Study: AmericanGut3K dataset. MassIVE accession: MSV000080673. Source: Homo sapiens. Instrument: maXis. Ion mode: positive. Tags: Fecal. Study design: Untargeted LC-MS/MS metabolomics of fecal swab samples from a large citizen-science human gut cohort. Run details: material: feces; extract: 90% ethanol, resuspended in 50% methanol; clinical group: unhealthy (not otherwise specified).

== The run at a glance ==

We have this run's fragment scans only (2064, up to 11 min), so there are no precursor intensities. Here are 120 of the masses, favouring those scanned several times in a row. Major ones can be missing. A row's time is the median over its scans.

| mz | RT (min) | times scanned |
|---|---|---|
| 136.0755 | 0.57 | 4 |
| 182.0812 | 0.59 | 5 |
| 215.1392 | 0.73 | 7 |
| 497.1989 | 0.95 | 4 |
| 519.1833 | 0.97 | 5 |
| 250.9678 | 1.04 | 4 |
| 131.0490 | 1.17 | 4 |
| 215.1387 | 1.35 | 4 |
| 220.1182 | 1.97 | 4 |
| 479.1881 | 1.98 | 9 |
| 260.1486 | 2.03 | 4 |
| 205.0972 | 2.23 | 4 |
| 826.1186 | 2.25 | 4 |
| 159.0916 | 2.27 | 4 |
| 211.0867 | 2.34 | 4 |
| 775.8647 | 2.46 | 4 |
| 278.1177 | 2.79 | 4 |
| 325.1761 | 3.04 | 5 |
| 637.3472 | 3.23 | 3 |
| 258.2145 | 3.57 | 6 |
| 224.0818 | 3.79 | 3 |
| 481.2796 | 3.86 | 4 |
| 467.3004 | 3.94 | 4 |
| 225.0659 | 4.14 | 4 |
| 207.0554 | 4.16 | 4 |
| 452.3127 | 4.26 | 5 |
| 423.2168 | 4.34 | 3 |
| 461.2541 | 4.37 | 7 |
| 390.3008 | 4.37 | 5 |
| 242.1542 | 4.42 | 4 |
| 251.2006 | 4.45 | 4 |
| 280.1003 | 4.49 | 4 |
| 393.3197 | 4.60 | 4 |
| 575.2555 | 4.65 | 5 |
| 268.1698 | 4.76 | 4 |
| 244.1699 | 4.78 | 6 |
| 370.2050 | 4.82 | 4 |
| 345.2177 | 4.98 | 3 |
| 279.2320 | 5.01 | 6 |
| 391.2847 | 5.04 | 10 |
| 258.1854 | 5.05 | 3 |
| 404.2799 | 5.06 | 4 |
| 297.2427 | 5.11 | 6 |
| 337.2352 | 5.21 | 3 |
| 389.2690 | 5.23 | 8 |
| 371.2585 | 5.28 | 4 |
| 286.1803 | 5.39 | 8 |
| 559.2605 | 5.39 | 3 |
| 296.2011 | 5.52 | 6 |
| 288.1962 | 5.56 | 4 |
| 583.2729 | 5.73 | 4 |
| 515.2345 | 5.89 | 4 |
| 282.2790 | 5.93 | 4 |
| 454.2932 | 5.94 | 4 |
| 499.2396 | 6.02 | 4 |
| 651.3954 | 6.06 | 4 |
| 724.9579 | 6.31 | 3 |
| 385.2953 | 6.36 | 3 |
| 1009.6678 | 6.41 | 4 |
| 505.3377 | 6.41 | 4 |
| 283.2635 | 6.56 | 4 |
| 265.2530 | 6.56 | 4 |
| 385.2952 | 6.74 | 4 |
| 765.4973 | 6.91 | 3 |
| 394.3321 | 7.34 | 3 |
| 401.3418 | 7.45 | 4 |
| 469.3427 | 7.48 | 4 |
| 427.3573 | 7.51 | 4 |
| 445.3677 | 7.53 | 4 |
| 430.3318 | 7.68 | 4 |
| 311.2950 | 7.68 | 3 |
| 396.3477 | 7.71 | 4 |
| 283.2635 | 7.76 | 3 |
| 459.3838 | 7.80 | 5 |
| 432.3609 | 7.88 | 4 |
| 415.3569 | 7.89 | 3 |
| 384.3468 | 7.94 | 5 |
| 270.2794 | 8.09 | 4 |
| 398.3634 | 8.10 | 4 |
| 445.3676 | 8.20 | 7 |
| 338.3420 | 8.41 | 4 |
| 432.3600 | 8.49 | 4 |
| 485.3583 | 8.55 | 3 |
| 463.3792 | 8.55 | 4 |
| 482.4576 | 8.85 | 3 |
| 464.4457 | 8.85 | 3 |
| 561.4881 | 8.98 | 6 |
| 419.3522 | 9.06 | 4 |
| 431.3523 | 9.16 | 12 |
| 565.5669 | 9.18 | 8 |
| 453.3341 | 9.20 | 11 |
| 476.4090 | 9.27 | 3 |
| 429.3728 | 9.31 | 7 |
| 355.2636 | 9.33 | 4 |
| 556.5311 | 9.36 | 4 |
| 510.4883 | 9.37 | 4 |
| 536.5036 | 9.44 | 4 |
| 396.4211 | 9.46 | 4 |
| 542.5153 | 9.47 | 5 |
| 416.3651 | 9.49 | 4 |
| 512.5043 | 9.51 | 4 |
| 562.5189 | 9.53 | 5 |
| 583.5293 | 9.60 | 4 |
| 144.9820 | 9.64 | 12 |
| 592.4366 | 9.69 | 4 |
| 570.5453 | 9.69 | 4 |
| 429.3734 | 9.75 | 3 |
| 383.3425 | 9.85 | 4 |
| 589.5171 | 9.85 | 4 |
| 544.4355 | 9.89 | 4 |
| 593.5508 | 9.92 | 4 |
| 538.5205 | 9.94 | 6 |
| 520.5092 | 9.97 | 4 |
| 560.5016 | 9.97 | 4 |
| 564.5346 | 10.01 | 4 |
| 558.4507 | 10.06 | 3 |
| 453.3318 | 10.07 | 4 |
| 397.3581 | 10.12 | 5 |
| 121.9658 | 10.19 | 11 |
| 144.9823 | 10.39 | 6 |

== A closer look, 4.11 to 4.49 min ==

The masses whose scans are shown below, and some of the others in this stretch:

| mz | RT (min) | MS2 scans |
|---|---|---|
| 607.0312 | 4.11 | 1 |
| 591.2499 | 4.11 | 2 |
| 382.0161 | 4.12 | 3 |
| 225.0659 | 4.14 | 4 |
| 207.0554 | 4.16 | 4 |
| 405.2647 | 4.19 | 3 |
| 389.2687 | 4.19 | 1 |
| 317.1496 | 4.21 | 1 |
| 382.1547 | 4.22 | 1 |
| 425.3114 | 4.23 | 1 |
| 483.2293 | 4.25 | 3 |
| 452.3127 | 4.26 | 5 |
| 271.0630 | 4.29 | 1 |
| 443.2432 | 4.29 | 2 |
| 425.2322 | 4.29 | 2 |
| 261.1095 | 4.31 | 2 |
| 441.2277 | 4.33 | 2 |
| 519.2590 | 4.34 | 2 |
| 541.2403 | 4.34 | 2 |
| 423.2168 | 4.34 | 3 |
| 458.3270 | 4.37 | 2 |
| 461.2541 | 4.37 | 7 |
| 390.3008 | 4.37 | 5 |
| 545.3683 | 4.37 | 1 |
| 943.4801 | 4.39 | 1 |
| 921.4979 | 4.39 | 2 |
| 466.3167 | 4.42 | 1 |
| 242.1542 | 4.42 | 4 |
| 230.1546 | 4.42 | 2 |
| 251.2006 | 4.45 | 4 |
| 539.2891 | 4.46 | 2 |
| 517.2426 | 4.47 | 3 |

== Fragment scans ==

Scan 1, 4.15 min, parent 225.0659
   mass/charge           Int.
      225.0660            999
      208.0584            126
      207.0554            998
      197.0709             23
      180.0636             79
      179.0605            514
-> The ion is C13H9N2O2+. Estimated probability 1.00.
Fragment ions:
179.0605 C12H7N2+
207.0554 C13H7N2O+
225.0660 C13H9N2O2+ precursor

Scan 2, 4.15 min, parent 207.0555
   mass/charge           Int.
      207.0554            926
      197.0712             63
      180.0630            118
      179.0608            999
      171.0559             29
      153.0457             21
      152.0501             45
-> The ion is C13H7N2O+. Estimated probability 1.00.
Fragment ions:
152.0501 C11H6N+
179.0608 C12H7N2+
207.0554 C13H7N2O+ precursor

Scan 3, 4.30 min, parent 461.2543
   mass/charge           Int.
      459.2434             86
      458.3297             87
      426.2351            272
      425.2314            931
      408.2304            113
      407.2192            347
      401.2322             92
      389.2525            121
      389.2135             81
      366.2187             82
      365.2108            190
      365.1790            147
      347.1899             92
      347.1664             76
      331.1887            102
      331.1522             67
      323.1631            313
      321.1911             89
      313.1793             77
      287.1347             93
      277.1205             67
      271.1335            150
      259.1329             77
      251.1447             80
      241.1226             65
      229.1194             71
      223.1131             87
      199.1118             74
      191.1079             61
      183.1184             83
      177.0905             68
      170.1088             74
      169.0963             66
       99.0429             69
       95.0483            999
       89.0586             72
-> The ion is C26H37O7+. A better scan would help confirm this. Estimated probability 0.96.
Fragment ions:
95.0483 C6H7O+
177.0905 C11H13O2+
199.1118 C14H15O+
241.1226 C16H17O2+
259.1329 C16H19O3+
271.1335 C17H19O3+
313.1793 C20H25O3+
321.1911 C15H29O7+
365.2108 C24H29O3+
401.2322 C24H33O5+
408.2304 C26H32O4+•
425.2314 C26H33O5+

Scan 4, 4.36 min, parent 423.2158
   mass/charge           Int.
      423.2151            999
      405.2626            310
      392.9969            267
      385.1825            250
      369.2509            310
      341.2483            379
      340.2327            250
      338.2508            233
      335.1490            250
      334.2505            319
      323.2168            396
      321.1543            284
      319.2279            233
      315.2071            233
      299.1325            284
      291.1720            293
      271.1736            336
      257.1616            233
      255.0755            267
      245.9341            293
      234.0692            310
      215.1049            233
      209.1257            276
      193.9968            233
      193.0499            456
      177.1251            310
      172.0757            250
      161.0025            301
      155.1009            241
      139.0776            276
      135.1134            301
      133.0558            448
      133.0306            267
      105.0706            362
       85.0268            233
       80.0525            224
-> Ion formula probably C26H31O5+. A better scan would help confirm this. Much of the strong signal is not assigned to this ion.

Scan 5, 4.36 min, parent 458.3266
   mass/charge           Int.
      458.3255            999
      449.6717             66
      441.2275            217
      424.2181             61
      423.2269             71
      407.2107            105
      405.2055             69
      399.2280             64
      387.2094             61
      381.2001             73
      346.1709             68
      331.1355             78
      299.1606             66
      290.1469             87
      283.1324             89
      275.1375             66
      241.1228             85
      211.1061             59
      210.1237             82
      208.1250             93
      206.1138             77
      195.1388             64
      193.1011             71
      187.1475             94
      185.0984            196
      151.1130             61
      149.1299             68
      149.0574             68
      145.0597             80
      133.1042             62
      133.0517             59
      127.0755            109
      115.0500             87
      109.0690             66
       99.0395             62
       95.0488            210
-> Ion formula probably C28H44NO4+.

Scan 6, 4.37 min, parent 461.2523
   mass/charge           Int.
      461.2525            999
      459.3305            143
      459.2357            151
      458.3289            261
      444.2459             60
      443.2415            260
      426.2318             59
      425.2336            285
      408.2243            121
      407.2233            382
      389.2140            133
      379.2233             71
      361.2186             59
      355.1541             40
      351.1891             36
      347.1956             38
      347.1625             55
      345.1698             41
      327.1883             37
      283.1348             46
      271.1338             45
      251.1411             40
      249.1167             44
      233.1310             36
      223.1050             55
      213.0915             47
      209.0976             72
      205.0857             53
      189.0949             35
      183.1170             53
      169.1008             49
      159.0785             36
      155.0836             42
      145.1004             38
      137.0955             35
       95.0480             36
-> The ion is C26H37O7+. A better scan would help confirm this.

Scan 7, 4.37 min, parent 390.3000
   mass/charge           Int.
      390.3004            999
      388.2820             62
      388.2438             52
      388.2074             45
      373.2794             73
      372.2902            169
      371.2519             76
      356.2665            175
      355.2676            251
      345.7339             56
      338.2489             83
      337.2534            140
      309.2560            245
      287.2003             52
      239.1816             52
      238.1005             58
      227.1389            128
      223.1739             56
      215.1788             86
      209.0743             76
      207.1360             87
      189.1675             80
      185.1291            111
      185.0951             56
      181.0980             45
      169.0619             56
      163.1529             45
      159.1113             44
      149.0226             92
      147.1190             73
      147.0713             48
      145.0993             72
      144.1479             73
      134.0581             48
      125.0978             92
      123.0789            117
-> The ion is C24H40NO3+.

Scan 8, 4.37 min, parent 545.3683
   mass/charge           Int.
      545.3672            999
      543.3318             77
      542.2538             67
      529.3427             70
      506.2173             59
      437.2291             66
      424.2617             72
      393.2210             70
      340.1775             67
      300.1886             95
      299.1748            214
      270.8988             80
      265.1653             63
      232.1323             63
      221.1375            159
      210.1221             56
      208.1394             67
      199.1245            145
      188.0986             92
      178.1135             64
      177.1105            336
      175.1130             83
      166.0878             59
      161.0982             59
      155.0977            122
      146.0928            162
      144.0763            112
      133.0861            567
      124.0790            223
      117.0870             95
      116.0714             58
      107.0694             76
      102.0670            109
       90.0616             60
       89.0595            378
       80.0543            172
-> Ion formula probably C29H53O9+.

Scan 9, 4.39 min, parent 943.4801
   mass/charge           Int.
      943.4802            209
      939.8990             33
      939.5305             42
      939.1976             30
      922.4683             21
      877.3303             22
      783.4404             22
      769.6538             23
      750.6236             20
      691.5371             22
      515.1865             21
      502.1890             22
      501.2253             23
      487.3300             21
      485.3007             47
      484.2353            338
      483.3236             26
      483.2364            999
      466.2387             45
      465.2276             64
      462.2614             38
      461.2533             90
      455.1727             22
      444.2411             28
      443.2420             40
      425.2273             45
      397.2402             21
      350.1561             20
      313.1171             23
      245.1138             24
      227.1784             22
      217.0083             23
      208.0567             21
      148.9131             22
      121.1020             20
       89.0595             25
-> Ion formula probably C52H72NaO14+. Another ion of the same compound would help confirm this. Estimated probability 0.56.
Fragment ions:
425.2273 C33H29+
461.2533 C26H37O7+
465.2276 C28H33O6+
484.2353 C33H33NaO2+•
485.3007 C31H42NaO3+
943.4802 C52H72NaO14+ precursor

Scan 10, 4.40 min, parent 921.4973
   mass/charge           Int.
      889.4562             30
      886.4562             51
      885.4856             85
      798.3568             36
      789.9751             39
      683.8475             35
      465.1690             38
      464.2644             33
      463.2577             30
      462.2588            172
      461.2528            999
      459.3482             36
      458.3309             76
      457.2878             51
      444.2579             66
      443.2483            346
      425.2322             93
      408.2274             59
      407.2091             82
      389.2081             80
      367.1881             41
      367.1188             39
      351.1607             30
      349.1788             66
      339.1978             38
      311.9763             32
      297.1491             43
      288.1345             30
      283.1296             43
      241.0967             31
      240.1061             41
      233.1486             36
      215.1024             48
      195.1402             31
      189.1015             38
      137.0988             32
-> Ion formula probably C52H73O14+. A better scan would help confirm this. Estimated probability 0.71.
Fragment ions:
297.1491 C19H21O3+
349.1788 C23H25O3+
425.2322 C26H33O5+
443.2483 C19H39O11+
457.2878 C35H37+
461.2528 C26H37O7+

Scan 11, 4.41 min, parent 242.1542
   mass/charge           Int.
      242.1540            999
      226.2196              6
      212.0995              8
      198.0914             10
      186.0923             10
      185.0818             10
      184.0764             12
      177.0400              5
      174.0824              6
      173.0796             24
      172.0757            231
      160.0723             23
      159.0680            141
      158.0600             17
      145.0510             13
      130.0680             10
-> The ion is C16H20NO+. Estimated probability 1.00. Likely class: Quinolines and derivatives.
Fragment ions:
158.0600 C10H8NO+
159.0680 C10H9NO+•
172.0757 C11H10NO+
184.0764 C12H10NO+
198.0914 C13H12NO+
242.1540 C16H20NO+ precursor

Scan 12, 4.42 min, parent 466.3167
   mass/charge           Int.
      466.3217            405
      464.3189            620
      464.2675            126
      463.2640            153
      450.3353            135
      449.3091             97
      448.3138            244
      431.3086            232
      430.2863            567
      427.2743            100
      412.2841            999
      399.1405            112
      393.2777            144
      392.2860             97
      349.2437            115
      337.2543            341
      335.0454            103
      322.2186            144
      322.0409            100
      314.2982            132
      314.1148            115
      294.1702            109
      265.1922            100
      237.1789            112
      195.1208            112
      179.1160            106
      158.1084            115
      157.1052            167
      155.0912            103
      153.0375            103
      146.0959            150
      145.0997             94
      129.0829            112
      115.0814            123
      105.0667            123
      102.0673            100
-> [M+H]+ of C26H43NO6; a weak lead is glycocholic acid, CC(CCC(=O)NCC(=O)O)C1CCC2C3C(O)CC4CC(O)CCC4(C)C3CC(O)C12C or something close to it. Much of the strong signal is not assigned to this ion.

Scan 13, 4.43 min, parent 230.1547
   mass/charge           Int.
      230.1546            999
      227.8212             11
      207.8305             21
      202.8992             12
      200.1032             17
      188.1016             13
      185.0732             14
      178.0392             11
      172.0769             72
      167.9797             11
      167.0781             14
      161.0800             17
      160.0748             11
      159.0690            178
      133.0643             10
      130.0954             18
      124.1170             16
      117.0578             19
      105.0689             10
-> Ion formula probably C15H20NO+. A better scan would help confirm this.

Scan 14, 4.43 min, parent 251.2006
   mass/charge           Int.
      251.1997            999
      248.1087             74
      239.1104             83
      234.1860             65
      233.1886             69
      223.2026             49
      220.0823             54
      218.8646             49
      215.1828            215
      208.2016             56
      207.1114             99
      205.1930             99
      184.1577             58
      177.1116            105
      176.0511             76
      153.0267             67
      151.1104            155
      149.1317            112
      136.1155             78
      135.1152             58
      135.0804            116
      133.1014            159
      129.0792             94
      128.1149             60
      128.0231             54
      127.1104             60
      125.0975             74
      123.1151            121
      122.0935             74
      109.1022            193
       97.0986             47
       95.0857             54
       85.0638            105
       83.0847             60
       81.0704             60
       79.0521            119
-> The ion is C16H27O2+.

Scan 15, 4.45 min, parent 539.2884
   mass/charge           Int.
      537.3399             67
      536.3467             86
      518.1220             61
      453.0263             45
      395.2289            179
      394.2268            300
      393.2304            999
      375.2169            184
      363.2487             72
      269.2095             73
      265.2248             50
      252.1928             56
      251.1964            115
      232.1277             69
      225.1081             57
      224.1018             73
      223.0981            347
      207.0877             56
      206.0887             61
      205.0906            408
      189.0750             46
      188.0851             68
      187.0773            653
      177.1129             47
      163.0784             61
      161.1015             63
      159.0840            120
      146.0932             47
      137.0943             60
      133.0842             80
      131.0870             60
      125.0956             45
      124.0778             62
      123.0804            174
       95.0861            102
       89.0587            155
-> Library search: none. No confident formula. Losses from the precursor: C6H10O4 to 393.2304. By mass alone: 123.0804 C8H11O+.

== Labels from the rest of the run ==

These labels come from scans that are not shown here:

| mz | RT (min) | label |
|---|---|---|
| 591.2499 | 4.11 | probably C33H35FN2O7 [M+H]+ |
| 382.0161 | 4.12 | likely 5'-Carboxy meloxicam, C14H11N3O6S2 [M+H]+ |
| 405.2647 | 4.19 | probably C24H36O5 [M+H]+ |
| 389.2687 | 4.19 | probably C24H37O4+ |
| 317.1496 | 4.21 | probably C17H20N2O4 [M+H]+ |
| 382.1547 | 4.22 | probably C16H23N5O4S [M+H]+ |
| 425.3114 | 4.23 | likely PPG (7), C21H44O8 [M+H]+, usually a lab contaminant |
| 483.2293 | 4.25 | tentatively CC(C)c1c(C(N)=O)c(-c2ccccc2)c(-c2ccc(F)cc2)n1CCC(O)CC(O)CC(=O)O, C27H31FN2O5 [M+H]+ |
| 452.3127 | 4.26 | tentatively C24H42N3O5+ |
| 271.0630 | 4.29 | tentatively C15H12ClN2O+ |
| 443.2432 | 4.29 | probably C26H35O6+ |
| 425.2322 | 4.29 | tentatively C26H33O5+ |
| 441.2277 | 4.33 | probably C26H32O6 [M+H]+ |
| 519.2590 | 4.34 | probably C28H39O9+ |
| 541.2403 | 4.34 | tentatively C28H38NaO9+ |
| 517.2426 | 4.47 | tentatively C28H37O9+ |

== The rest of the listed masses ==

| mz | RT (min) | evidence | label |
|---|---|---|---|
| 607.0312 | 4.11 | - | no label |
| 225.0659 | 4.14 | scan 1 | C13H9N2O2+ |
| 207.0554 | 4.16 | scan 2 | C13H7N2O+ |
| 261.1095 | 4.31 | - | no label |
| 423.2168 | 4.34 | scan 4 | tentatively C26H31O5+ (the spectrum may be mixed) |
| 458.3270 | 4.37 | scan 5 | tentatively C28H44NO4+ |
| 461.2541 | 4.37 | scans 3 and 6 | probably C26H37O7+ |
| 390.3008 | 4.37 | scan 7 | probably C24H40NO3+ |
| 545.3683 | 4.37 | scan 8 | tentatively C29H53O9+ |
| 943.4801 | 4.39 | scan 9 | tentatively C52H72NaO14+ |
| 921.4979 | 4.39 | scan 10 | tentatively C52H73O14+ |
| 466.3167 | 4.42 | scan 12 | tentatively glycocholic acid or an isomer, C26H43NO6 [M+H]+ (the spectrum may be mixed) |
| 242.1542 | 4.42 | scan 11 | C16H20NO+ |
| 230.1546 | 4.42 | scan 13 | tentatively C15H20NO+ |
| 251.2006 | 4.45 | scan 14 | probably C16H27O2+ |
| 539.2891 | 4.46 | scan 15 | no label |